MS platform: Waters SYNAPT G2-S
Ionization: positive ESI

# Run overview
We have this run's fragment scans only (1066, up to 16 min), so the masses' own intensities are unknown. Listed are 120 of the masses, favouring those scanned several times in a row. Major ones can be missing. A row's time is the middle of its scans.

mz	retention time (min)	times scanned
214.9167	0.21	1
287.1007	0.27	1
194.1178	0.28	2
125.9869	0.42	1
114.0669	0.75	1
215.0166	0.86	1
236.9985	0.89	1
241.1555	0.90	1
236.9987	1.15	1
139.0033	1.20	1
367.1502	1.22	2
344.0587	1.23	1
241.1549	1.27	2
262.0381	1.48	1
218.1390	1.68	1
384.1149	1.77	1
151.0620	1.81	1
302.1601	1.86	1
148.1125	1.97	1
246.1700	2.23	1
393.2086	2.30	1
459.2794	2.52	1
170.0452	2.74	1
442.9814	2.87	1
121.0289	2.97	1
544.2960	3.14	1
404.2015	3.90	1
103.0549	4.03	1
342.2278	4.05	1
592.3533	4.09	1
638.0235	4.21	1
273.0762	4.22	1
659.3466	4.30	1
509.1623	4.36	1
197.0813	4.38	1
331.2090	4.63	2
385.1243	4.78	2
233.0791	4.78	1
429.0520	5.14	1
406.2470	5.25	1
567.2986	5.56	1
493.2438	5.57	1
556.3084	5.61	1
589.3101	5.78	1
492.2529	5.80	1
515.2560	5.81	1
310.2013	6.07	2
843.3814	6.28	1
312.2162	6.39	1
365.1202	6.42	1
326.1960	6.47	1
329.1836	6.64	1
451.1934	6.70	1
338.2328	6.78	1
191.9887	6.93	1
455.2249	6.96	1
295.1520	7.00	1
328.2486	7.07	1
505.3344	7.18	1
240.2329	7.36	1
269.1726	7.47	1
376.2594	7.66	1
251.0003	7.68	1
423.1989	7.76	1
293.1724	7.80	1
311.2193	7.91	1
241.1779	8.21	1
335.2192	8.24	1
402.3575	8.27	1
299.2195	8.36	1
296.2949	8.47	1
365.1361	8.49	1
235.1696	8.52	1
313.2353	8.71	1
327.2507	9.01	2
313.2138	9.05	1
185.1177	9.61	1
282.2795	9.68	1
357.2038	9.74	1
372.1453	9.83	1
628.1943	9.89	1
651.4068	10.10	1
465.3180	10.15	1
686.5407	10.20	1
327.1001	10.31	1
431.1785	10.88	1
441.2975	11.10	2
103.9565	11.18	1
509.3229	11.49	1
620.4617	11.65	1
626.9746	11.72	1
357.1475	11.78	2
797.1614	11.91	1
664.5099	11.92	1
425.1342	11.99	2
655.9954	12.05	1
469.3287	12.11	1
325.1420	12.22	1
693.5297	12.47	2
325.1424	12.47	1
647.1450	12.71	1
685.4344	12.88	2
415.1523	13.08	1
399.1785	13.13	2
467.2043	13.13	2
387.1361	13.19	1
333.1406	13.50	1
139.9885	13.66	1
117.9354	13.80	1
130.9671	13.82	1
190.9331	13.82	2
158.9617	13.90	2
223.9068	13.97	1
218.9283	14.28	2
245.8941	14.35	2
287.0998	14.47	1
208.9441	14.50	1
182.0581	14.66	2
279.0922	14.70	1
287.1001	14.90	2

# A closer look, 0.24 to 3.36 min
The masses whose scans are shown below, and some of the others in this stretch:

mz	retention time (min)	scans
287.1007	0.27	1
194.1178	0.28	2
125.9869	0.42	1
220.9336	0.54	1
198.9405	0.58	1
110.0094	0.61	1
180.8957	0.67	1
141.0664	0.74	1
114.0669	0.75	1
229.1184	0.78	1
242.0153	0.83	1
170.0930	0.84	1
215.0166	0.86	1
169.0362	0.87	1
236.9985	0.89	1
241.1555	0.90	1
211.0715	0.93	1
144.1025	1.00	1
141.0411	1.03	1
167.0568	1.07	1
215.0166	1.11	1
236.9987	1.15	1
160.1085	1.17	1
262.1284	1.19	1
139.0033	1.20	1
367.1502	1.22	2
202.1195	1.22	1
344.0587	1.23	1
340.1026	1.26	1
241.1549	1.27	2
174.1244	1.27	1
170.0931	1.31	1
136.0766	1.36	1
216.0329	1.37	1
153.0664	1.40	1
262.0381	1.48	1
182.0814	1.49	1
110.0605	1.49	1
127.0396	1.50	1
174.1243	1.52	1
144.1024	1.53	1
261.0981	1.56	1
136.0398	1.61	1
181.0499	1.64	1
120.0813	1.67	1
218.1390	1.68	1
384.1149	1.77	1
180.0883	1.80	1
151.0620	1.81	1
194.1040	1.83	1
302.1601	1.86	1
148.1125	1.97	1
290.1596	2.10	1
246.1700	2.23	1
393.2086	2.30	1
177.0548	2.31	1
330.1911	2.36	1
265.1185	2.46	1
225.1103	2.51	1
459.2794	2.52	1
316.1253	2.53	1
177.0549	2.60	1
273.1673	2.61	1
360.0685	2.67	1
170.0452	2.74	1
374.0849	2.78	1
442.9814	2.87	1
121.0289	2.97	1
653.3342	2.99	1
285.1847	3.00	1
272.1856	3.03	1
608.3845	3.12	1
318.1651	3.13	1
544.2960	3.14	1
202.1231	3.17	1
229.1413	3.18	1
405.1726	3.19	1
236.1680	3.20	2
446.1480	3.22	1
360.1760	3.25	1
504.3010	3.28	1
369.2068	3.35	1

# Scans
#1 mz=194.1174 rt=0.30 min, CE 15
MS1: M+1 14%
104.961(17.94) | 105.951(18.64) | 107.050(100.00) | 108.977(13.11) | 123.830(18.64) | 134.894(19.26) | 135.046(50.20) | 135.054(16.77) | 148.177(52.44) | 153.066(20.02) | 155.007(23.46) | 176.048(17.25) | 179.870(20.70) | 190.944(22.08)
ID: Composition C11H16NO2+; not identified further. Some main peaks are unassigned, so the spectrum may be mixed.

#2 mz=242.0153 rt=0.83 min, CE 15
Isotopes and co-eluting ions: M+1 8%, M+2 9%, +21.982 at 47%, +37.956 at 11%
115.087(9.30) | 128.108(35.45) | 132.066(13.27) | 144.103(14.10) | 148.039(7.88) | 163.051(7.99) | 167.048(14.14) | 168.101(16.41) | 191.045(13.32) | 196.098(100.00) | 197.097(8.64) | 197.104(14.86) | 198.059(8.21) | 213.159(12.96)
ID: No confident formula. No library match.

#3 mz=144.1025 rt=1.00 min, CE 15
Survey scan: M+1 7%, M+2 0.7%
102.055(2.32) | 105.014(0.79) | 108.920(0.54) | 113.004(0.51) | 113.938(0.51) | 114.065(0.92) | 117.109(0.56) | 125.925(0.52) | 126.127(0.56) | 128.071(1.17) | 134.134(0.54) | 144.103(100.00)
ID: Ion formula probably C7H14NO2+.

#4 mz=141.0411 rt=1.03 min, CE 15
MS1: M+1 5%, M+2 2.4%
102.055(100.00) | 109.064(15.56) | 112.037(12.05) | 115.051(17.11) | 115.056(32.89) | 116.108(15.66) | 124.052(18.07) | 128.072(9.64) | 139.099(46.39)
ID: Ion formula probably C4H5N4O2+. Possibly formed in the source. Some main peaks are unassigned, so the spectrum may be mixed.

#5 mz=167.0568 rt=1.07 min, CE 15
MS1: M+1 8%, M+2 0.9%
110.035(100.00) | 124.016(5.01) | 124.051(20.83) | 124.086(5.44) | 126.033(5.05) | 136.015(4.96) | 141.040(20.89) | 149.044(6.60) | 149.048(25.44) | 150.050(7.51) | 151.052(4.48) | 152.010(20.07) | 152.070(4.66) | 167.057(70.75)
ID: C6H7N4O2+; most likely C6H6N4O2 as [M+H]+. No structure assigned. This scan alone may not settle the call.
Fragment ions: 110.035 C4H4N3O+ (loss of C2H3NO) | 124.051 C5H6N3O+ (loss of HNCO) | 141.040 C4H5N4O2+ (loss of C2H2) | 167.057 C6H7N4O2+ precursor
Possible structures for C6H6N4O2 [M+H]+ (probability): 1-Methylxanthine, Cn1c(=O)[nH]c2nc[nH]c2c1=O 26% | 2-methoxy-1,7-dihydropurin-6-one, COc1nc2nc[nH]c2c(=O)[nH]1 16% | 5-hydroxy-4,7-dihydro-1H-imidazo[4,5-e][1,4]diazepin-8-one, O=C1NC=C(O)Nc2nc[nH]c21 12% | none of these 46%

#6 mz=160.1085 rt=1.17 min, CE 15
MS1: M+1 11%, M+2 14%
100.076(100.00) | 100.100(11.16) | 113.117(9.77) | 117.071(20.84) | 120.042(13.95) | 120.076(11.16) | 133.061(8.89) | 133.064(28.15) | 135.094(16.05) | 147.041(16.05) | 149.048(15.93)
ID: Ion formula probably C6H14N3O2+. This scan alone may not settle the call.
Fragment ions: 100.076 C5H10NO+ (loss of CH4N2O) | 120.076 C3H10N3O2+ (loss of C3H4)
Possible structures for C6H13N3O2 [M+H]+ (probability): delta-guanidinovaleric acid, N=C(N)NCCCCC(=O)O 30% | none of these 70%

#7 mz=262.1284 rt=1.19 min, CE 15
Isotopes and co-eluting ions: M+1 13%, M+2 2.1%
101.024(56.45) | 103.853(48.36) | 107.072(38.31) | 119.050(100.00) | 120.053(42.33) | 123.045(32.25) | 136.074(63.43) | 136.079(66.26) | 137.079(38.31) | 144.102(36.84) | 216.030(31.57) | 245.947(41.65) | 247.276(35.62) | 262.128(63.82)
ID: No confident formula. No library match.

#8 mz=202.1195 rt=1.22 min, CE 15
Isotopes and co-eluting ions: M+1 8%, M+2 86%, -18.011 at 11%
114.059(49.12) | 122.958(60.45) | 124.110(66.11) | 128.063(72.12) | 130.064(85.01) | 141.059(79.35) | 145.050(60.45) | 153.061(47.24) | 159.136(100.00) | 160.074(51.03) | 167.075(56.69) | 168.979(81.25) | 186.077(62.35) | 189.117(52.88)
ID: Mass differences fit C3H6 to 160.074. No confident formula. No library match.

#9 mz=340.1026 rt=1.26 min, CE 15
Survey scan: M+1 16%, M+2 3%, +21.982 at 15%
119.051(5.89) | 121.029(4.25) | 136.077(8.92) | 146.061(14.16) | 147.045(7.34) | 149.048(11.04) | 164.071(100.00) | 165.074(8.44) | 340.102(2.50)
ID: C15H18NO8+; most likely C15H17NO8 as [M+H]+. No structure assigned.
Fragment ions: 119.051 C8H7O+ | 121.029 C7H5O2+ | 136.077 C8H10NO+ | 146.061 C9H8NO+ | 147.045 C9H7O2+ | 164.071 C9H10NO2+ | 340.102 C15H18NO8+ precursor

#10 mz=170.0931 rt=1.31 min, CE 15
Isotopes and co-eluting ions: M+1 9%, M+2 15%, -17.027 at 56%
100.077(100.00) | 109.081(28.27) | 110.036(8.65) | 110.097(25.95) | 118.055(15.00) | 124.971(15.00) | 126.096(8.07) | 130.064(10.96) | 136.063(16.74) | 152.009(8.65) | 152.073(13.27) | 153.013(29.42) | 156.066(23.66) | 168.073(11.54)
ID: Composition C7H12N3O2+; not identified further. This scan alone may not settle the call.

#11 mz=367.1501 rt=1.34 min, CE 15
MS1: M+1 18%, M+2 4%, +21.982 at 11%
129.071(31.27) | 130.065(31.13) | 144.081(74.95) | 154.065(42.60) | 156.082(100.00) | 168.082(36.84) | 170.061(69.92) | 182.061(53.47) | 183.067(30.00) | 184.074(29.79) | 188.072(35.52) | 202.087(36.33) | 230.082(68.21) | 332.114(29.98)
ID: Tentatively Tryptophan 2-C-mannoside, NC(Cc1c(C2OC(CO)C(O)C(O)C2O)[nH]c2ccccc12)C(=O)O or a related isomer (C17H22N2O7, [M+H]+).
Fragment ions: 129.071 C10H9+ | 130.065 C9H8N+ | 144.081 C10H10N+ | 154.065 C11H8N+ | 156.082 C11H10N+ | 168.082 C12H10N+ | 170.061 C11H8NO+ | 182.061 C12H8NO+ | 183.067 C9H11O4+ | 188.072 C11H10NO2+ | 202.087 C12H12NO2+ | 230.082 C13H12NO3+ | 332.114 C17H18NO6+ (loss of H2O + NH3)
Possible structures for C17H22N2O7 [M+H]+ (probability): Tryptophan 2-C-mannoside, NC(Cc1c(C2OC(CO)C(O)C(O)C2O)[nH]c2ccccc12)C(=O)O 44% | O=C(O)C1Cc2c([nH]c3ccccc23)C(C(O)C(O)C(O)C(O)CO)N1 8% | 1-beta-D-Glucopyranosyl-L-tryptophan, NC(Cc1cn(C2OC(CO)C(O)C(O)C2O)c2ccccc12)C(=O)O 8% | none of these 40%

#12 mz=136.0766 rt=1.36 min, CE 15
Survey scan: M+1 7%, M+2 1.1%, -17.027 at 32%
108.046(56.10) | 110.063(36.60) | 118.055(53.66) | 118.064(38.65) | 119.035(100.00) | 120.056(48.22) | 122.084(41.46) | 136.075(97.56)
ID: Composition C8H10NO+; not identified further. This scan alone may not settle the call.

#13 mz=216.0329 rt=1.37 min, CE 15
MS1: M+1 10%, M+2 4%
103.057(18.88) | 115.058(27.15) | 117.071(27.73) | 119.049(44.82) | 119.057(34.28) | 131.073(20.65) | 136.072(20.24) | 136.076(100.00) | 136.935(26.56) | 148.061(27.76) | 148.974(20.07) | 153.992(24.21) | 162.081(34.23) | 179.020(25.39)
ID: Mass differences fit SO3 to 136.076. Formula candidates: C8H10NO4S+ 0.31. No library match.

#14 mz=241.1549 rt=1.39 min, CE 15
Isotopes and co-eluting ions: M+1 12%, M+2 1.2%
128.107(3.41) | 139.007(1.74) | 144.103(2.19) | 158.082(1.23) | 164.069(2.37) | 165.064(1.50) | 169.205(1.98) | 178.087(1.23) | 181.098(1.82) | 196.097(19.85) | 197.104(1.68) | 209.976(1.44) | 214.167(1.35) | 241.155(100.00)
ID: Ion formula probably C12H21N2O3+. This scan alone may not settle the call.
Fragment ions: 128.107 C7H14NO+ | 144.103 C7H14NO2+ (loss of C5H7NO) | 158.082 C7H12NO3+ (loss of C5H9N) | 178.087 C10H12NO2+ | 181.098 C9H13N2O2+ (loss of C3H8O) | 196.097 C10H14NO3+ (loss of C2H7N) | 241.155 C12H21N2O3+ precursor

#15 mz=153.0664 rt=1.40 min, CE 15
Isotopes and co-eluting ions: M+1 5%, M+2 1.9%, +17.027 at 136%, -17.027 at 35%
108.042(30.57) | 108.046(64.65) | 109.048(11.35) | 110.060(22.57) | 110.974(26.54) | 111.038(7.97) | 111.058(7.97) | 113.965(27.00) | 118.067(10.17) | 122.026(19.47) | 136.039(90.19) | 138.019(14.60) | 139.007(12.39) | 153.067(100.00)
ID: Ion formula probably C7H9N2O2+.
Fragment ions: 108.046 C6H6NO+ (loss of CH3NO) | 110.060 C6H8NO+ (loss of HNCO) | 136.039 C7H6NO2+ (loss of NH3) | 153.067 C7H9N2O2+ precursor
Possible structures for C7H8N2O2 [M+H]+ (probability): N1-Methyl-4-pyridone-3-carboxamide, Cn1ccc(=O)c(C(N)=O)c1 19% | 3-(2H-oxazin-6-yl)prop-2-enamide, NC(=O)C=CC1=CC=CNO1 5% | none of these 76%

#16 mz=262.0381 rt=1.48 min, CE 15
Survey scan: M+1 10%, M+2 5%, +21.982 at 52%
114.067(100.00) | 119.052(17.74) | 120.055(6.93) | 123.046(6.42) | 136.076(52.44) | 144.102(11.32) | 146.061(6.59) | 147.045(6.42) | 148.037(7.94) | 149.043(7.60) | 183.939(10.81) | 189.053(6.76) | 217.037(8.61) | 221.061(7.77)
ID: Ion formula probably C9H12NO6S+. This scan alone may not settle the call.
Fragment ions: 136.076 C8H10NO+
Possible structures for C9H11NO6S [M+H]+ (probability): tyrosine O-sulfate, NC(Cc1ccc(OS(=O)(=O)O)cc1)C(=O)O 12% | N-sulfotyrosine, O=C(O)C(Cc1ccc(O)cc1)NS(=O)(=O)O 10% | none of these 78%

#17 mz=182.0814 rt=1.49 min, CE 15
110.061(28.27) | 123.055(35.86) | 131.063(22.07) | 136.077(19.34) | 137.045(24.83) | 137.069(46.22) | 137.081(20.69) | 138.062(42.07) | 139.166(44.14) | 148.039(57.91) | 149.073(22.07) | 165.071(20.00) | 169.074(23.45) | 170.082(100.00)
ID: Ion formula probably C9H12NO3+. Some main peaks are unassigned, so the spectrum may be mixed. The spectrum may be mixed.

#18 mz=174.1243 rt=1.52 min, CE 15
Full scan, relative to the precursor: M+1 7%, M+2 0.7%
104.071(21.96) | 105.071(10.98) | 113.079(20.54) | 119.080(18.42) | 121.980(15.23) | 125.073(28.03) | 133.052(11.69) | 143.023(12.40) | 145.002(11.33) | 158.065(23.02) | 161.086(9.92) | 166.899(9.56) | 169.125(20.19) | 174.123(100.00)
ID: By mass alone: 119.080 C4H11N2O2+, 104.071 C4H10NO2+. No confident formula. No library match.

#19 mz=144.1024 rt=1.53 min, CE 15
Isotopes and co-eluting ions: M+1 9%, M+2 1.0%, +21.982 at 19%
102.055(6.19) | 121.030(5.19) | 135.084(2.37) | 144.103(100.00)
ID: Ion formula probably C7H14NO2+.

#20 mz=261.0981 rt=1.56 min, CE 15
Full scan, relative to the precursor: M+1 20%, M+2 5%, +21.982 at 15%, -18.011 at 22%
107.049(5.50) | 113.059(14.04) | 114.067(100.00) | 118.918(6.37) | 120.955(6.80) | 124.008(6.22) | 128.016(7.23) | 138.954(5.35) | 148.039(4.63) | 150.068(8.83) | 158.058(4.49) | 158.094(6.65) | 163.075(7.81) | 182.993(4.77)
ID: Ion formula probably C12H13N4O3+.
Fragment ions: 107.049 C7H7O+ | 113.059 C6H9O2+ | 114.067 C4H8N3O+ | 148.039 C8H6NO2+ | 163.075 C10H11O2+ (loss of C2H2N4O)
Possible structures for C12H12N4O3 [M+H]+ (probability): CN1C(N)=NC(=O)C1C1(O)C(=O)Nc2ccccc21 9% | Cn1c(N)nc(O)c1C1(O)C(=O)Nc2ccccc21 4% | none of these 87%

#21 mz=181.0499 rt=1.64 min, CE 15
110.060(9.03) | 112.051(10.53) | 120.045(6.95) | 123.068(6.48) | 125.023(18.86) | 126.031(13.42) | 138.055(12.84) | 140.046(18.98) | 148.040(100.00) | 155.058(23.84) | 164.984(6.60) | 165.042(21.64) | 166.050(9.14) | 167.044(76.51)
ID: Ion formula probably C9H9O4+. This spectrum alone may not be enough to confirm it. Some main peaks are unassigned, so the spectrum may be mixed.

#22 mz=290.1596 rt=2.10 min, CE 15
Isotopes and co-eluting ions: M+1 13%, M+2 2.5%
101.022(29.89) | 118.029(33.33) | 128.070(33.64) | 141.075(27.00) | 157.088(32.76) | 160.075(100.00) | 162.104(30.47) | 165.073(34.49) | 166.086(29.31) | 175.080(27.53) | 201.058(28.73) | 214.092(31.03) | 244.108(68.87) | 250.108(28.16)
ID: Composition C13H24NO6+; not identified further. This scan alone may not settle the call.

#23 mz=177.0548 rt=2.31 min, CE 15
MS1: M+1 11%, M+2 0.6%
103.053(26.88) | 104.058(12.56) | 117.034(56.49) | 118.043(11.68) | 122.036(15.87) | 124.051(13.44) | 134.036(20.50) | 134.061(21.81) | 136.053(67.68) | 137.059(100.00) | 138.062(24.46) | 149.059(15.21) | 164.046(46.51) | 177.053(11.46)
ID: Composition C10H9O3+; not identified further.
Fragment ions: 103.053 C8H7+ (loss of C2H2O3) | 117.034 C8H5O+ (loss of C2H4O2) | 149.059 C9H9O2+ (loss of CO) | 177.053 C10H9O3+ precursor

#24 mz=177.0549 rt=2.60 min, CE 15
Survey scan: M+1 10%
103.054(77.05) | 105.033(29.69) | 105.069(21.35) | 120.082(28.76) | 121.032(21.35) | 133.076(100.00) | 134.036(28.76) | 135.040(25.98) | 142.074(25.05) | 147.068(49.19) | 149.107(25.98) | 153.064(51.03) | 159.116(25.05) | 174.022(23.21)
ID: Mass differences fit C2H2O3 to 103.054. By mass alone: 103.054 C8H7+. No confident formula. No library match.

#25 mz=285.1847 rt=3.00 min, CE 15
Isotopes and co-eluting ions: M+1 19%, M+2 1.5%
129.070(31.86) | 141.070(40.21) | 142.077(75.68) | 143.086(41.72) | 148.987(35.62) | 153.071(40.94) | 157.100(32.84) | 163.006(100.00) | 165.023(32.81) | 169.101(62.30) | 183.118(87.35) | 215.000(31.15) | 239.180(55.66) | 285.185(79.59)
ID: Composition C19H25O2+; not identified further. Some main peaks are unassigned, so the spectrum may be mixed.

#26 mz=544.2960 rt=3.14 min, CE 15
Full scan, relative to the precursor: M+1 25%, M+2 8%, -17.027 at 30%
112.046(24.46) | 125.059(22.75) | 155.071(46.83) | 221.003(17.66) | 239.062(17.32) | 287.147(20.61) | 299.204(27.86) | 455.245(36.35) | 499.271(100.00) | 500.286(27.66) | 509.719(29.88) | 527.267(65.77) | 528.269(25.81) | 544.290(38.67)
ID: Mass differences fit NH3 to 527.267. No confident formula. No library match.

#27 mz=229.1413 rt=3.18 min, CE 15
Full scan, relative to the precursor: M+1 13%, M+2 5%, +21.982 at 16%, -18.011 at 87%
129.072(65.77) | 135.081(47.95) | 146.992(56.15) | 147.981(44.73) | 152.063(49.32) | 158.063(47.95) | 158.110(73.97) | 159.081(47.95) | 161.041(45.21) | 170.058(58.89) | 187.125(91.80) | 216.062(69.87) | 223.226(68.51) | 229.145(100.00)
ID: No confident formula. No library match.

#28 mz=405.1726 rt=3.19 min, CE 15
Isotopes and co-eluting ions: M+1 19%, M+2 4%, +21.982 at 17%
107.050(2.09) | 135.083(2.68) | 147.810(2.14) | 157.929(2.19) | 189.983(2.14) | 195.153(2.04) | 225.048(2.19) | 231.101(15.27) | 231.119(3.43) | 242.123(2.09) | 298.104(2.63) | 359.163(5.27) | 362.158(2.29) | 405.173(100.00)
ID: Ion formula probably C16H30NaO10+. Another ion of the same compound would help confirm this.

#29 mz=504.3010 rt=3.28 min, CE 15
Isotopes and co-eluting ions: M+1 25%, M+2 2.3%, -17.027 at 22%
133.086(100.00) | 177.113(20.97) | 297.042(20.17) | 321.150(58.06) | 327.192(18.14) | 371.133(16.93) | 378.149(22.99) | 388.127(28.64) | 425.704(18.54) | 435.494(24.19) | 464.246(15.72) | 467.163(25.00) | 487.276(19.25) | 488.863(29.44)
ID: Mass differences fit NH3 to 487.276. No confident formula. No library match.

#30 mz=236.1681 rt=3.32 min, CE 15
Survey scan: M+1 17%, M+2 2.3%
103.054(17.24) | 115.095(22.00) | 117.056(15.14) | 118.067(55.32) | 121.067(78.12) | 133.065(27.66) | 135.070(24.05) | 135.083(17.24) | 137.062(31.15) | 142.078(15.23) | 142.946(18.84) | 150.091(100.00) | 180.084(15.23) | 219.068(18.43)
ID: No confident formula. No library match.

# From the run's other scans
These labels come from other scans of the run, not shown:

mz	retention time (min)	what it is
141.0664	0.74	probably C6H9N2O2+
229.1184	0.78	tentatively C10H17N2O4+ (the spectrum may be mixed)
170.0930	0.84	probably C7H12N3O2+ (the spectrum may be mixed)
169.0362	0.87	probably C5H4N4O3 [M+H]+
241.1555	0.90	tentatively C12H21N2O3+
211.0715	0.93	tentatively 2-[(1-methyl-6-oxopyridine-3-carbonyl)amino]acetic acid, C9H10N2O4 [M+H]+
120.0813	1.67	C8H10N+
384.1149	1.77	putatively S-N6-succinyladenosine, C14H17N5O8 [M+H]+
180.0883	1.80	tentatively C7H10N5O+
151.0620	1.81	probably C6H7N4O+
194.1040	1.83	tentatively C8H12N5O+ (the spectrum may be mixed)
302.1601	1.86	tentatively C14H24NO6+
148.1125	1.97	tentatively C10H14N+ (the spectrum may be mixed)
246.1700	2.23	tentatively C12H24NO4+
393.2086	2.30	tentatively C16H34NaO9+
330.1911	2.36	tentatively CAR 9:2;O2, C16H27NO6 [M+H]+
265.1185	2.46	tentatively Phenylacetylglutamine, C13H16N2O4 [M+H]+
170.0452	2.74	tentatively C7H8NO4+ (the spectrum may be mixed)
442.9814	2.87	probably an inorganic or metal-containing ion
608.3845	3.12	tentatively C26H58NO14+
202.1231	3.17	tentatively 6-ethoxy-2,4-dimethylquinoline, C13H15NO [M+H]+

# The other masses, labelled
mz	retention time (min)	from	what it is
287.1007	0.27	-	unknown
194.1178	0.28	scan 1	probably C11H16NO2+ (the spectrum may be mixed)
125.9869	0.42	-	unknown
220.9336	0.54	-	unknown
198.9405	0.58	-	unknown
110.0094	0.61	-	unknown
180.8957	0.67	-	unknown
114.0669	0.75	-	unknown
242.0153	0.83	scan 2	unknown
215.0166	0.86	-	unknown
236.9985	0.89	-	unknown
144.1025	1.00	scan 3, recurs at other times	tentatively C7H14NO2+ (perhaps background, or a peak's tail)
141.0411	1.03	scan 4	tentatively C4H5N4O2+ (the spectrum may be mixed)
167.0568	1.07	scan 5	probably C6H6N4O2 [M+H]+
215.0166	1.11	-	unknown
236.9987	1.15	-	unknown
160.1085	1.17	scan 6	tentatively C6H14N3O2+
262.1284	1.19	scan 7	unknown
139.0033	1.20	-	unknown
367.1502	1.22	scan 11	tentatively Tryptophan 2-C-mannoside or an isomer, C17H22N2O7 [M+H]+
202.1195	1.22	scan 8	unknown
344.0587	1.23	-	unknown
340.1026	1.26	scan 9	probably C15H17NO8 [M+H]+
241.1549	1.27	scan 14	tentatively C12H21N2O3+
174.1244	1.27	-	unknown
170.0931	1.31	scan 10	probably C7H12N3O2+
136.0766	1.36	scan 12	probably C8H10NO+
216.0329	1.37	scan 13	unknown
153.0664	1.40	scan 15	tentatively C7H9N2O2+
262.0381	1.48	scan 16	tentatively C9H12NO6S+
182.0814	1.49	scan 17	tentatively C9H12NO3+ (the spectrum may be mixed)
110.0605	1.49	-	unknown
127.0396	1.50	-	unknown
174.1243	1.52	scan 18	unknown
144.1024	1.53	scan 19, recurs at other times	tentatively C7H14NO2+ (perhaps background, or a peak's tail)
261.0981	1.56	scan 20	tentatively C12H13N4O3+
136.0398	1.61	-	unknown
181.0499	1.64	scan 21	tentatively C9H9O4+ (the spectrum may be mixed)
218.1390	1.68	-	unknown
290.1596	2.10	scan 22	probably C13H24NO6+
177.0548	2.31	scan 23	C10H9O3+
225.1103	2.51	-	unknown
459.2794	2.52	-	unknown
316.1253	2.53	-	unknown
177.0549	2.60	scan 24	unknown
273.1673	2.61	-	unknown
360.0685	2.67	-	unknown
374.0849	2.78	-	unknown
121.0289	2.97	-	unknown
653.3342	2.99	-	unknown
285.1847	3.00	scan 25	probably C19H25O2+ (the spectrum may be mixed)
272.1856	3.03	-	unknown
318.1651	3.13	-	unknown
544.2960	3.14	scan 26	unknown
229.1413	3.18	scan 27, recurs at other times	unknown (perhaps background, or a peak's tail)
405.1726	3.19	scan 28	tentatively C16H30NaO10+
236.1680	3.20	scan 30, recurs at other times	unknown (perhaps background, or a peak's tail)
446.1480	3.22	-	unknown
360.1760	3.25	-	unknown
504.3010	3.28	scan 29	unknown
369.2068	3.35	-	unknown